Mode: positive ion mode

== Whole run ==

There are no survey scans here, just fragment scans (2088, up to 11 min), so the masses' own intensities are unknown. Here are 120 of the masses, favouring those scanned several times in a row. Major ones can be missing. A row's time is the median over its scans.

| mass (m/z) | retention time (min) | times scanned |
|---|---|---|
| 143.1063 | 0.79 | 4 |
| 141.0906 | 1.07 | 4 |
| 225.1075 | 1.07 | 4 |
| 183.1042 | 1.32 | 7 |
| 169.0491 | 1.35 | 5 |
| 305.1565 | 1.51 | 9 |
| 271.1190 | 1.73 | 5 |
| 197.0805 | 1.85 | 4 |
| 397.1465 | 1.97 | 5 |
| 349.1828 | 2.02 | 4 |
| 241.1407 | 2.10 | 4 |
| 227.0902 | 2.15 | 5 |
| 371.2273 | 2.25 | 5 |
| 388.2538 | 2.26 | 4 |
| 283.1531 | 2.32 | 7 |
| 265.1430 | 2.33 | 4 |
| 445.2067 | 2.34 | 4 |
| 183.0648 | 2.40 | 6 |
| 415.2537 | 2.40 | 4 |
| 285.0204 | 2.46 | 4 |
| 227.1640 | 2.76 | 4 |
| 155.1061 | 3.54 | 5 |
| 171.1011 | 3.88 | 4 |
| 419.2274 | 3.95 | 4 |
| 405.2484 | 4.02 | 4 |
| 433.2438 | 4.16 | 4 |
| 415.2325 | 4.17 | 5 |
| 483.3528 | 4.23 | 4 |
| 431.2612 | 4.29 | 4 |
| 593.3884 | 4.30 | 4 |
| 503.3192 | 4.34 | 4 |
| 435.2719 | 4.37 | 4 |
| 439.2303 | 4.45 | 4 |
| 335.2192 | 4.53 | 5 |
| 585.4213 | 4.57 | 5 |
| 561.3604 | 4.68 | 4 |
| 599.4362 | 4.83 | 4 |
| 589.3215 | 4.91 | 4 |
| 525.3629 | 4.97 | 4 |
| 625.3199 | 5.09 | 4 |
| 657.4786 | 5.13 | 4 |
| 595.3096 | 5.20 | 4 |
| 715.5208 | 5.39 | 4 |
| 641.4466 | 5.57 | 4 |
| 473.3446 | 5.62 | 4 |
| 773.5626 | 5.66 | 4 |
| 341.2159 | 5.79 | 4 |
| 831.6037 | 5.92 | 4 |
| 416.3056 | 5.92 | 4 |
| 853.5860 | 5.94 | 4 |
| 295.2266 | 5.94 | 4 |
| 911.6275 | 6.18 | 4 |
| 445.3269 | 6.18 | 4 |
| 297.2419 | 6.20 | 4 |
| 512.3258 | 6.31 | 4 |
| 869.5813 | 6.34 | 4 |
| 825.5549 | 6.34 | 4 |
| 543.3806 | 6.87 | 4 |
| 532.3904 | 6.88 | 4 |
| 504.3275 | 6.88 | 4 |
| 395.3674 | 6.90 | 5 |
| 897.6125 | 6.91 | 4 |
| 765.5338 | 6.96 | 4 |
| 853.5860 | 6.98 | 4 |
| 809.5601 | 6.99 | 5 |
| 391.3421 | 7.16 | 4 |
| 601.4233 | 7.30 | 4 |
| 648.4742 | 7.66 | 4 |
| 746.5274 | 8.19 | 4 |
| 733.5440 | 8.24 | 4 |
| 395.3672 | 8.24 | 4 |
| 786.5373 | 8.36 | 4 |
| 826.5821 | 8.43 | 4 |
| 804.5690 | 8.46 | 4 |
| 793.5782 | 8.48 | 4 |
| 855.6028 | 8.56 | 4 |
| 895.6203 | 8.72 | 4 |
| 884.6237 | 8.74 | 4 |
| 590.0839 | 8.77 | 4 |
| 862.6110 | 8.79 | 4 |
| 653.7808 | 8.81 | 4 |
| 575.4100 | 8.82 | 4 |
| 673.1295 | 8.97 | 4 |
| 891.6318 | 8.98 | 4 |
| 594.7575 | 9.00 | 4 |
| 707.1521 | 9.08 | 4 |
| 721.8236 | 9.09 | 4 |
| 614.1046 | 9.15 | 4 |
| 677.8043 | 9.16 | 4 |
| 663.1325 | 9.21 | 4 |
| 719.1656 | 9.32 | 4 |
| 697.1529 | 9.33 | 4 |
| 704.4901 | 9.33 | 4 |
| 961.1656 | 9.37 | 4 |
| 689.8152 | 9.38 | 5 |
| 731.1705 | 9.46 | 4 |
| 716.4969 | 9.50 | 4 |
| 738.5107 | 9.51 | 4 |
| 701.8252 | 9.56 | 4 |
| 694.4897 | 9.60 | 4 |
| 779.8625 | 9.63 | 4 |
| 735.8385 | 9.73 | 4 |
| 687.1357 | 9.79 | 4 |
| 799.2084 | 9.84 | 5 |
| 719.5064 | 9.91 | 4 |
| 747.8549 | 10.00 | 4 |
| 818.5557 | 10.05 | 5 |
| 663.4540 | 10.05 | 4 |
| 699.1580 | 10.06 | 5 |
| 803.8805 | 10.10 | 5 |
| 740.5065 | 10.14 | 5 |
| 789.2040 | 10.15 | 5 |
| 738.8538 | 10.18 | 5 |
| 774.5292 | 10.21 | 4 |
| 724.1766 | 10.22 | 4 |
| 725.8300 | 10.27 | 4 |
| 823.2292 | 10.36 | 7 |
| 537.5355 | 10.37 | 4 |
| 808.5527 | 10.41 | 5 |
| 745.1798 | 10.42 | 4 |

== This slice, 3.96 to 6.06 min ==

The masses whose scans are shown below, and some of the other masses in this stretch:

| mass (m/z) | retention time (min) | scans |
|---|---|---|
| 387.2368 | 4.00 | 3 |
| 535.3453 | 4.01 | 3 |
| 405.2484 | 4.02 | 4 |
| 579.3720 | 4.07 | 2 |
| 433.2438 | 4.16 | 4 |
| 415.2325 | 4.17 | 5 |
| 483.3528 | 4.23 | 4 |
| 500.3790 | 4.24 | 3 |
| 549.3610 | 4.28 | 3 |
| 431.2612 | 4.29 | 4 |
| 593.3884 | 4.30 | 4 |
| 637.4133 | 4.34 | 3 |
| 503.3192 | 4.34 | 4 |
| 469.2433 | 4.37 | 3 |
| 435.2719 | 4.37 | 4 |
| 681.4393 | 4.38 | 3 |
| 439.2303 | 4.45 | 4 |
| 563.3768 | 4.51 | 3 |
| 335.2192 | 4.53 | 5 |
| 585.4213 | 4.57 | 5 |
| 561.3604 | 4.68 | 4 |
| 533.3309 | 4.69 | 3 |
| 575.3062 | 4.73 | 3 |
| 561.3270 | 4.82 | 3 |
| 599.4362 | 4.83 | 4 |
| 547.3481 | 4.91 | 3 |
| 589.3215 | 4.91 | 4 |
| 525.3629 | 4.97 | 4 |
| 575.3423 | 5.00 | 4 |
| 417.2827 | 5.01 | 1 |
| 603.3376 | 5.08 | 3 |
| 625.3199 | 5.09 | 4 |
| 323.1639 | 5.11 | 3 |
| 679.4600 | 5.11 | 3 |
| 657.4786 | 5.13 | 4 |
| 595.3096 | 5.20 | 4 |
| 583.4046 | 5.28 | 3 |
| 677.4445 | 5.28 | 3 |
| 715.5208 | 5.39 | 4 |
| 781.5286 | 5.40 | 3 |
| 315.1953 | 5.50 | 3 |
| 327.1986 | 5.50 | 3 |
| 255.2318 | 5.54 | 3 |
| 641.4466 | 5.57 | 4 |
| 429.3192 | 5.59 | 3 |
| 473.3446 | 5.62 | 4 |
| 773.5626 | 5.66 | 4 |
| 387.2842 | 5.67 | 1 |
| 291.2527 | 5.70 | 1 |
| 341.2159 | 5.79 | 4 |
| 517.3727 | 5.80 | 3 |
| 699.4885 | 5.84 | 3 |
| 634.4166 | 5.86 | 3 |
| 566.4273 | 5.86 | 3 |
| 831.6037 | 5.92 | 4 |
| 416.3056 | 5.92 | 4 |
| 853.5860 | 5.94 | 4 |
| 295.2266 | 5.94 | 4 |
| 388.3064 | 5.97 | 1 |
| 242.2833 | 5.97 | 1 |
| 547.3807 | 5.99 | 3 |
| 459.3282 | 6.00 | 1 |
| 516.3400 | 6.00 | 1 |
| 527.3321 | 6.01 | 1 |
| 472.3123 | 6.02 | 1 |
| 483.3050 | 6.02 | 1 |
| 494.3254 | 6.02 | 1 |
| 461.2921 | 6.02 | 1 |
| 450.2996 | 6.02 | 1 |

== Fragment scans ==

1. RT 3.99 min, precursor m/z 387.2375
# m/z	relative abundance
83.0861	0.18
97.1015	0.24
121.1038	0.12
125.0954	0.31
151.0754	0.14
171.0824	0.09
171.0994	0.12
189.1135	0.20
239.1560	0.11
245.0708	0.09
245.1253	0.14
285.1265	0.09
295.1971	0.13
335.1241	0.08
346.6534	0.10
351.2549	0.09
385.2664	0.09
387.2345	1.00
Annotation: Small ions: 151.0754 C9H11O2+, 97.1015 C7H13+, 83.0861 C6H11+. No confident formula. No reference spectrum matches.

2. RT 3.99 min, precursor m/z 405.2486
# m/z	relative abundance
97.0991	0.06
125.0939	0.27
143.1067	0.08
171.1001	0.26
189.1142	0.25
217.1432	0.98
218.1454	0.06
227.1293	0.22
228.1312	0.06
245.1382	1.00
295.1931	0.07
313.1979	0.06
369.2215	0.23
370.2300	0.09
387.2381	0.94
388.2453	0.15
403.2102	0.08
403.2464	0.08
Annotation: Ion formula probably C20H37O8+. A better scan would help confirm this.
Assigned peaks: 143.1067: C8H15O2+ | 217.1432: C11H21O4+ | 245.1382: C12H21O5+ | 387.2381: C20H35O7+ (loss of H2O)

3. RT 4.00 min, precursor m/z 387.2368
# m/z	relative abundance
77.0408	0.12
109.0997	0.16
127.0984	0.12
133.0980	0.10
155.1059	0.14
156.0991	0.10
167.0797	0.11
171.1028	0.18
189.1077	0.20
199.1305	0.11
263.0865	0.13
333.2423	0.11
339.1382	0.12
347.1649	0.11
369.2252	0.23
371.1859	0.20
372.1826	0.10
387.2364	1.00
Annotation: Ion formula probably C20H35O7+. A better scan would help confirm this.

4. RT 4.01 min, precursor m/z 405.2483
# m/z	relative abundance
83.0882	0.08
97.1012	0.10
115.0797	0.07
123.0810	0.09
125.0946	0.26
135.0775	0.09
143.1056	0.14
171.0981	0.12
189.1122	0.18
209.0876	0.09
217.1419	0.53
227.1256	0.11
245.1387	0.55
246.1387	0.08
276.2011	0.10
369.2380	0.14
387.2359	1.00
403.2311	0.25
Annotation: Ion formula probably C20H37O8+.
Assigned peaks: 97.1012: C7H13+ | 123.0810: C8H11O+ | 143.1056: C8H15O2+ | 189.1122: C9H17O4+ | 245.1387: C12H21O5+ | 387.2359: C20H35O7+ (loss of H2O)
Ranked candidates for C20H36O8 [M+H]+: 5% CCCCC(O)CCC(=O)OC1C(C)OC(=O)C(C)C(O)C(C)(O)C(O)C1C (in silico) | 3% CCCC(CC(O)CC=O)OC(=O)CC(O)CC(CCC)OC1CC(O)CO1 | 92% not listed

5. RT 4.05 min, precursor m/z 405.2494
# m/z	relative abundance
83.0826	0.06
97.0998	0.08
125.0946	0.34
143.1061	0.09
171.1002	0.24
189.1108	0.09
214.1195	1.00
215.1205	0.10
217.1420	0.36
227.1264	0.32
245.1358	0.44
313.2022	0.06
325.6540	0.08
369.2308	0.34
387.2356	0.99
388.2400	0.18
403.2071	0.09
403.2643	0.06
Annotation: Ion formula probably C20H37O8+. A better scan would help confirm this.
Assigned peaks: 143.1061: C8H15O2+ | 189.1108: C9H17O4+ | 217.1420: C11H21O4+ | 227.1264: C12H19O4+ | 387.2356: C20H35O7+ (loss of H2O)

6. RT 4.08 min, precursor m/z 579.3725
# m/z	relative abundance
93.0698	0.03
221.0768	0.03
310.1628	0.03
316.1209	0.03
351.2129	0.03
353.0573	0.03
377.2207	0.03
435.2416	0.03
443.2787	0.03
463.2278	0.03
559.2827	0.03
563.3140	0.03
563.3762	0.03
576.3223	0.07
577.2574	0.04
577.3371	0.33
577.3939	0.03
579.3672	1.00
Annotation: Small ions: 93.0698 C7H9+. No confident formula. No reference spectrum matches.

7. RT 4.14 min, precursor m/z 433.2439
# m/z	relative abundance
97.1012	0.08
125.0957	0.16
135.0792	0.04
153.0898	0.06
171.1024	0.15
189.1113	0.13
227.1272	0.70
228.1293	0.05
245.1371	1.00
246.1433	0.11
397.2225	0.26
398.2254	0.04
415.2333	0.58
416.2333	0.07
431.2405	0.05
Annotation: Ion formula probably C21H37O9+.
Assigned peaks: 97.1012: C7H13+ | 125.0957: C8H13O+ | 153.0898: C9H13O2+ | 189.1113: C9H17O4+ | 227.1272: C12H19O4+ | 245.1371: C12H21O5+ | 397.2225: C21H33O7+ (loss of 2 H2O) | 415.2333: C21H35O8+ (loss of H2O)

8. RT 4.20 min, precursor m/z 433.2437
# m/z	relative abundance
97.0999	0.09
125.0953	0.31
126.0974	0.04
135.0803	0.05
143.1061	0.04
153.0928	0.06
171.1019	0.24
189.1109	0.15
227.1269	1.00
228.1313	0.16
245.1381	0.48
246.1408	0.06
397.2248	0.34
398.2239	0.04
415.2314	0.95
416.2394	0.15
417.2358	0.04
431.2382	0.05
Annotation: Ion formula probably C21H37O9+.
Assigned peaks: 125.0953: C8H13O+ | 135.0803: C9H11O+ | 171.1019: C9H15O3+ | 189.1109: C9H17O4+ | 227.1269: C12H19O4+ | 245.1381: C12H21O5+ | 415.2314: C21H35O8+ (loss of H2O) | 416.2394: C21H36O8+•

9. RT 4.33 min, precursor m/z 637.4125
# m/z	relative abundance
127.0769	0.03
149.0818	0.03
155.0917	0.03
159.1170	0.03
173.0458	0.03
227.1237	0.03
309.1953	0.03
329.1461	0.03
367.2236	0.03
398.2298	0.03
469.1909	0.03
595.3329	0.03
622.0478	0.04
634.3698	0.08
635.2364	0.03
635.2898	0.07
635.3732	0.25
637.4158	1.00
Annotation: Small ions: 159.1170 C12H15+, 155.0917 C6H11N4O+, 149.0818 C7H9N4+. No confident formula. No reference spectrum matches.

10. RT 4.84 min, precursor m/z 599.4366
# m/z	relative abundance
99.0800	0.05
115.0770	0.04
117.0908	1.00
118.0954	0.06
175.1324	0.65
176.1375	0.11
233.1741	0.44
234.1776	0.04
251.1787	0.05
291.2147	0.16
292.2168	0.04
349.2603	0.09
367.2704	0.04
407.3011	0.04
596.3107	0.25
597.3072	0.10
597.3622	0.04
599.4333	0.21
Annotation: [M+H]+ of C30H62O11: PPG (10), CC(O)COC(C)COC(C)COC(C)COC(C)COC(C)COC(C)COC(C)COC(C)COC(C)CO, or an isomer much like it.
Assigned peaks: 99.0800: C6H11O+ | 117.0908: C6H13O2+ | 175.1324: C9H19O3+ | 233.1741: C12H25O4+ | 251.1787: C19H23+ | 599.4333: C30H63O11+ precursor
Ranked candidates for C30H62O11 [M+H]+: 44% PPG (10), CC(O)COC(C)COC(C)COC(C)COC(C)COC(C)COC(C)COC(C)COC(C)COC(C)CO | 13% CC(O)COC(C)COC(C)COC(C)COC(C)COCC(C)OCC(C)OCC(C)OCC(C)OCC(C)O | 43% not listed

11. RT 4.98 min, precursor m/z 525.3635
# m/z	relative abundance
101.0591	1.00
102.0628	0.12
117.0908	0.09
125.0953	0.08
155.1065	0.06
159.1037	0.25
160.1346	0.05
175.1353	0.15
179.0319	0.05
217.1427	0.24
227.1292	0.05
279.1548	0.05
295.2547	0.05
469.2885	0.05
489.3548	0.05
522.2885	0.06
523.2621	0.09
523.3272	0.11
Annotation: Composition C26H53O10+; not identified further.
Assigned peaks: 101.0591: C5H9O2+ | 117.0908: C6H13O2+ | 125.0953: C8H13O+ | 155.1065: C9H15O2+ | 217.1427: C11H21O4+

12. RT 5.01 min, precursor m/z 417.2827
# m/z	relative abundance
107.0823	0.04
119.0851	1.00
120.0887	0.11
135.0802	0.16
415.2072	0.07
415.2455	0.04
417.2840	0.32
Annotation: Small ions: 135.0802 C9H11O+, 119.0851 C9H11+. No confident formula. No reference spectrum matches.

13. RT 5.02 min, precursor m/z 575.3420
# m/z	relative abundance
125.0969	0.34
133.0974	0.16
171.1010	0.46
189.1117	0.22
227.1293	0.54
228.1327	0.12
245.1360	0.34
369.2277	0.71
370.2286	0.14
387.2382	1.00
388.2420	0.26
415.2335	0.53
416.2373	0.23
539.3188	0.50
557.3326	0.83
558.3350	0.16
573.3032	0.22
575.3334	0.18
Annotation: Likely formula C29H50O11 ([M+H]+, ion C29H51O11+).
Assigned peaks: 125.0969: C8H13O+ | 171.1010: C9H15O3+ | 189.1117: C9H17O4+ | 369.2277: C20H33O6+ | 387.2382: C20H35O7+ | 415.2335: C21H35O8+ | 539.3188: C29H47O9+ (loss of 2 H2O) | 557.3326: C29H49O10+ (loss of H2O)

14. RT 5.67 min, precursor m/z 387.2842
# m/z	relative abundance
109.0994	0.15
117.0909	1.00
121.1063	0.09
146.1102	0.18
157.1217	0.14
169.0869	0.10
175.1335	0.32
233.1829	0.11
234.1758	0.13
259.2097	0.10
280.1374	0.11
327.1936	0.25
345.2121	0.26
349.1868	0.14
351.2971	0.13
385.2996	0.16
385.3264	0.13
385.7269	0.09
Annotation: Small ions: 117.0909 C6H13O2+. No confident formula. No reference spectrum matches.

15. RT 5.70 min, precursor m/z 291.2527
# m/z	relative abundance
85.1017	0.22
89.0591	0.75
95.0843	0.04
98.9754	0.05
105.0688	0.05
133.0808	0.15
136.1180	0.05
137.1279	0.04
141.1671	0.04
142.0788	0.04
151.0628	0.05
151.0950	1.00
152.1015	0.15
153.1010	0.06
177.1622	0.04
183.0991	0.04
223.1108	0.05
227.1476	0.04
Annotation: Composition C16H35O4+; not identified further. A better scan would help confirm this.

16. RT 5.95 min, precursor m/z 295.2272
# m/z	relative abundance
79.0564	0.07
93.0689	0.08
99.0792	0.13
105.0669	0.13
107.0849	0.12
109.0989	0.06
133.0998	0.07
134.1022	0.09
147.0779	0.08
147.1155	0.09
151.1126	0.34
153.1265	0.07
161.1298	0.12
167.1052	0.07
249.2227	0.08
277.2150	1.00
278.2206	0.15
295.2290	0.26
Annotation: Composition C18H31O3+; not identified further.
Assigned peaks: 93.0689: C7H9+ | 107.0849: C8H11+ | 153.1265: C10H17O+ | 277.2150: C18H29O2+ (loss of H2O) | 295.2290: C18H31O3+ precursor

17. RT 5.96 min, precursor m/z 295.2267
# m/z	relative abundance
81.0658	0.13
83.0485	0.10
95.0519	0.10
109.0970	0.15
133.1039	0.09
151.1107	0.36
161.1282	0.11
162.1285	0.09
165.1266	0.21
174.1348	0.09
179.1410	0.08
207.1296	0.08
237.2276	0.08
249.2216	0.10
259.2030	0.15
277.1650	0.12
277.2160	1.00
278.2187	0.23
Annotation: Composition C18H31O3+; not identified further.
Assigned peaks: 83.0485: C5H7O+ | 151.1107: C10H15O+ | 165.1266: C11H17O+ | 249.2216: C17H29O+ (loss of CH2O2) | 277.2160: C18H29O2+ (loss of H2O)

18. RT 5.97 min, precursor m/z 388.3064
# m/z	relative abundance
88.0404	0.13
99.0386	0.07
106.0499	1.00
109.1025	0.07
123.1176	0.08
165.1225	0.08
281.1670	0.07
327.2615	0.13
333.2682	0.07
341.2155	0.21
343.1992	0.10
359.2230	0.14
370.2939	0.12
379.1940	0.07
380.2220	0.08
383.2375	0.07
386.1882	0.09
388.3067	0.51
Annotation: Ion formula probably C21H42NO5+.
Assigned peaks: 106.0499: C3H8NO3+ | 123.1176: C9H15+ | 370.2939: C21H40NO4+ (loss of H2O) | 388.3067: C21H42NO5+ precursor
Ranked candidates for C21H41NO5 [M+H]+: 11% CCCCCCCCCCCCCCCC(O)CC(=O)NC(CO)C(=O)O (in silico) | 3% CCCCCCCCCCCCCCCCC(O)C(=O)NC(CO)C(=O)O (in silico) | 86% not listed

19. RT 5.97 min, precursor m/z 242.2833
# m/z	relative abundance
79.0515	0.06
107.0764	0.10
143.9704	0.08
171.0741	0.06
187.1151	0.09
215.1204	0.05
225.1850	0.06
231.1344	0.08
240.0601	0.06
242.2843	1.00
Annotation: Composition C16H36N+; not identified further. A better scan would help confirm this.

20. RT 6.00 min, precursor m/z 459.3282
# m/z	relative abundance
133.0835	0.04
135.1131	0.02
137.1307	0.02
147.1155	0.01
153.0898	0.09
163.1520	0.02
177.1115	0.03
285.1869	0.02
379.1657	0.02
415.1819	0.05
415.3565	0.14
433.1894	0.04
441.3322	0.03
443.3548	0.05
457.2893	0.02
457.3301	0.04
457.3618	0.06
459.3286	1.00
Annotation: Ion formula probably C23H48NaO7+. Another ion of the same compound would help confirm this.

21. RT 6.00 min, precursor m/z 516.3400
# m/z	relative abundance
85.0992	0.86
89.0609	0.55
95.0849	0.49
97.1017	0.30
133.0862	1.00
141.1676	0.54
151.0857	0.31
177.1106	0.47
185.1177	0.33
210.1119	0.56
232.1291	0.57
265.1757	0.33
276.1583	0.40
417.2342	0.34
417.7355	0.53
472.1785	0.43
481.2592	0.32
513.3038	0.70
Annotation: Small ions: 133.0862 C6H13O3+, 97.1017 C7H13+, 95.0849 C7H11+. Possible markers: 133.0862 (polyethylene glycol unit). No confident formula. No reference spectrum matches.

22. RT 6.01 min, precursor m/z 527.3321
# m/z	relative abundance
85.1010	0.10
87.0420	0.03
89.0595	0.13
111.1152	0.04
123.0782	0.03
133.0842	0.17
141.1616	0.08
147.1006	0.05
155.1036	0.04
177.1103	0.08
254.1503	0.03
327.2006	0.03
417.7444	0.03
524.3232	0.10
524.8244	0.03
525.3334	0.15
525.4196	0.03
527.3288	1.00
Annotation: Small ions: 89.0595 C4H9O2+, 85.1010 C6H13+. Possible markers: 89.0595 (polyethylene glycol unit). No confident formula. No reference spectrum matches.

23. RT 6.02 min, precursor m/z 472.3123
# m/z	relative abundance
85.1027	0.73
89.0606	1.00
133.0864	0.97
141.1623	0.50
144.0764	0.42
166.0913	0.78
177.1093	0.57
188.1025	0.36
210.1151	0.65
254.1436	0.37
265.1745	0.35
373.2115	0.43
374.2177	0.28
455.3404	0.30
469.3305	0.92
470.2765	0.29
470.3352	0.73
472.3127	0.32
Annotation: Small ions: 144.0764 C5H10N3O2+, 133.0864 C6H13O3+. Possible markers: 133.0864 (polyethylene glycol unit). No confident formula. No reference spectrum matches.

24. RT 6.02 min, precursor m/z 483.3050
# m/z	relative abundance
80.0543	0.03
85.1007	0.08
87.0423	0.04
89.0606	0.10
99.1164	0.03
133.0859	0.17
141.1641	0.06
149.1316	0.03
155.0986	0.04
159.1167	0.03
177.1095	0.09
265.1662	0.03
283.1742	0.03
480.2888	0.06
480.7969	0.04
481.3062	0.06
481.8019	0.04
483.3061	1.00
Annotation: Small ions: 159.1167 C12H15+, 149.1316 C11H17+, 141.1641 C10H21+, 133.0859 C6H13O3+, 99.1164 C7H15+, 85.1007 C6H13+. Possible markers: 133.0859 (polyethylene glycol unit). No confident formula. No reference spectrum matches.

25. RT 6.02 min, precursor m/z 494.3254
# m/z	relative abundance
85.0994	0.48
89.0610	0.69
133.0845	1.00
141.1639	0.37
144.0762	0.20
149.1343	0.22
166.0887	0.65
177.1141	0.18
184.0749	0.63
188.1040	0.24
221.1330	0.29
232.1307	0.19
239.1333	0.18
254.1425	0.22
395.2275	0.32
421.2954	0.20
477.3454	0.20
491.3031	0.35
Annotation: Small ions: 144.0762 C5H10N3O2+, 141.1639 C10H21+. No confident formula. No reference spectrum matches.

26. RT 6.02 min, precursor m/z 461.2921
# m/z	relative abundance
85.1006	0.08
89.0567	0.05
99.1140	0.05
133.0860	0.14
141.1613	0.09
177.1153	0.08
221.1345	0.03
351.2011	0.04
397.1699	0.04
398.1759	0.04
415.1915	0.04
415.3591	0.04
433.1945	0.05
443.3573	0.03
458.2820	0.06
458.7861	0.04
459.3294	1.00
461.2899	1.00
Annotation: Small ions: 133.0860 C6H13O3+, 85.1006 C6H13+. No confident formula. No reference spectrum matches.

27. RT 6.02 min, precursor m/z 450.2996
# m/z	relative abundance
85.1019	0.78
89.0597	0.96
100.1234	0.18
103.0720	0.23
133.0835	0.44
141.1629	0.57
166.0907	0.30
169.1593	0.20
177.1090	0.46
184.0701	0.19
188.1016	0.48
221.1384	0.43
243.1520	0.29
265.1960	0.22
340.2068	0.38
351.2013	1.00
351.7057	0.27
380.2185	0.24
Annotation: Small ions: 141.1629 C10H21+, 89.0597 C4H9O2+. Possible markers: 89.0597 (polyethylene glycol unit). No confident formula. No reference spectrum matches.

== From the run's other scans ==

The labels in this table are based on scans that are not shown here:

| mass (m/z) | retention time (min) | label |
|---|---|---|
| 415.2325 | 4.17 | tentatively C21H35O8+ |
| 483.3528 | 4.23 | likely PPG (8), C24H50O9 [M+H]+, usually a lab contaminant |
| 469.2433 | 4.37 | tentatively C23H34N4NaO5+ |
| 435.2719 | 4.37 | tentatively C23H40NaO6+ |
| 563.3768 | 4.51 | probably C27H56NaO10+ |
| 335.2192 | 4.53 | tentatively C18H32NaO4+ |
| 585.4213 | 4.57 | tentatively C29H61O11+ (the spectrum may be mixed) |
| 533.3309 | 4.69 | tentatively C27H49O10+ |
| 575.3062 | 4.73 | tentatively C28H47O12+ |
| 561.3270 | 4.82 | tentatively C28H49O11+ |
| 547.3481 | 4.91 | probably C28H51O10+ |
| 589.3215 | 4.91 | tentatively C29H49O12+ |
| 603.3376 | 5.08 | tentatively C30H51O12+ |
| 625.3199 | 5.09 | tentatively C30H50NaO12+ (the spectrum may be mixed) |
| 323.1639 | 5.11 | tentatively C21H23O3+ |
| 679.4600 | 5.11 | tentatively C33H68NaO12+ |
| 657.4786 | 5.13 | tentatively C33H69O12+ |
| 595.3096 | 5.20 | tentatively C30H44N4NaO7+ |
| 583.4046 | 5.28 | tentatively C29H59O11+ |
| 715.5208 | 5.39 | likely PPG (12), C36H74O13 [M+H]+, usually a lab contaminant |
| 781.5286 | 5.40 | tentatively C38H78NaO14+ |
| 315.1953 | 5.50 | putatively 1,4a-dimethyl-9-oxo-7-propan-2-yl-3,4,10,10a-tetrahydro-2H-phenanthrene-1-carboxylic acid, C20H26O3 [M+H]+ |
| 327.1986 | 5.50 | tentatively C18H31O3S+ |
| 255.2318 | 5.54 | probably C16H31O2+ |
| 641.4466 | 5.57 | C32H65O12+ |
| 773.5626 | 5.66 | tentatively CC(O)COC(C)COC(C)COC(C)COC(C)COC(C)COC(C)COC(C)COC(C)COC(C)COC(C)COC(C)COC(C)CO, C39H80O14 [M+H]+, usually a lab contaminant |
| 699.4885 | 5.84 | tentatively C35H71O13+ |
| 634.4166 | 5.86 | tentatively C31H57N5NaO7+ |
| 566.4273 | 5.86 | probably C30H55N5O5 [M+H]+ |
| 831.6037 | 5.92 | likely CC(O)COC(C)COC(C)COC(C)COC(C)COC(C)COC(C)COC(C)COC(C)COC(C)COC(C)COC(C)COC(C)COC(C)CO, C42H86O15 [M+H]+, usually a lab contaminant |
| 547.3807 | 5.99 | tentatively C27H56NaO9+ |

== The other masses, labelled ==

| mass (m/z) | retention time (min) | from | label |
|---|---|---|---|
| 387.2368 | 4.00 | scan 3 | tentatively C20H35O7+ |
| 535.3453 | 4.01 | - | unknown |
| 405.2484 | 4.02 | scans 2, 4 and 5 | tentatively C20H37O8+ |
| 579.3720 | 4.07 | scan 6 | unknown |
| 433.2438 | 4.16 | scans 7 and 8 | tentatively C21H37O9+ |
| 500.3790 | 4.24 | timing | probably [M+NH4]+ of the molecule that gives 483.3528 (likely PPG (8)), usually a lab contaminant |
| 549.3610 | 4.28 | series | likely a PEG-type polymer or detergent, in a series 44.026 Da apart in neutral mass |
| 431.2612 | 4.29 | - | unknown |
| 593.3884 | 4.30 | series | likely a PEG-type polymer or detergent, in a series 44.026 Da apart in neutral mass |
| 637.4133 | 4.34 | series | likely a PEG-type polymer or detergent, in a series 44.026 Da apart in neutral mass |
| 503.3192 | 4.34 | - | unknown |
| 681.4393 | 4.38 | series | likely a PEG-type polymer or detergent, in a series 44.026 Da apart in neutral mass |
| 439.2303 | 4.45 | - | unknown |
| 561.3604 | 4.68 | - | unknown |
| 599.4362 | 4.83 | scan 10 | PPG (10) or an isomer, C30H62O11 [M+H]+, usually a lab contaminant |
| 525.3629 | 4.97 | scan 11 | C26H53O10+ |
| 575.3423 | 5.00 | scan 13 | probably C29H50O11 [M+H]+ |
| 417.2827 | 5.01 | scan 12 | unknown |
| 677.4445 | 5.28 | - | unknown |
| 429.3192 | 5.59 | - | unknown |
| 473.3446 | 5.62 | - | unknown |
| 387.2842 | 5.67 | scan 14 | unknown |
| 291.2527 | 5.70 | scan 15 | probably C16H35O4+ |
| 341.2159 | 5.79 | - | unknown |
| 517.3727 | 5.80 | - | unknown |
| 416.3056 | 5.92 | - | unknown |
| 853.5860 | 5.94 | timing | probably [M+Na]+ of the molecule that gives 831.6037 (C42H86O15), usually a lab contaminant |
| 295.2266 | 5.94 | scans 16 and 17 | C18H31O3+ |
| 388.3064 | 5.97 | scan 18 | tentatively C21H42NO5+ |
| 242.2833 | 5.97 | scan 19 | probably C16H36N+ |
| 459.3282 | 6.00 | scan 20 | tentatively C23H48NaO7+ |
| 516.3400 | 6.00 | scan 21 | unknown |
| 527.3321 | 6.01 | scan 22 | unknown |
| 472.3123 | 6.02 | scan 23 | unknown |
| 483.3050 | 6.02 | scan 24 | unknown |
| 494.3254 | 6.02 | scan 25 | unknown |
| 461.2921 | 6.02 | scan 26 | unknown |
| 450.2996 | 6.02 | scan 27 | unknown |

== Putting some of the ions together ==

- At 4.23 min, 2 masses probably come from one molecule, likely PPG (8) (C24H50O9), usually a lab contaminant: 483.3528 [M+H]+ and 500.3790 [M+NH4]+.
- At 5.92 min, 2 masses probably come from one molecule, likely CC(O)COC(C)COC(C)COC(C)COC(C)COC(C)COC(C)COC(C)COC(C)COC(C)COC(C)COC(C)COC(C)COC(C)CO (C42H86O15), usually a lab contaminant: 831.6037 [M+H]+ and 853.5860 [M+Na]+.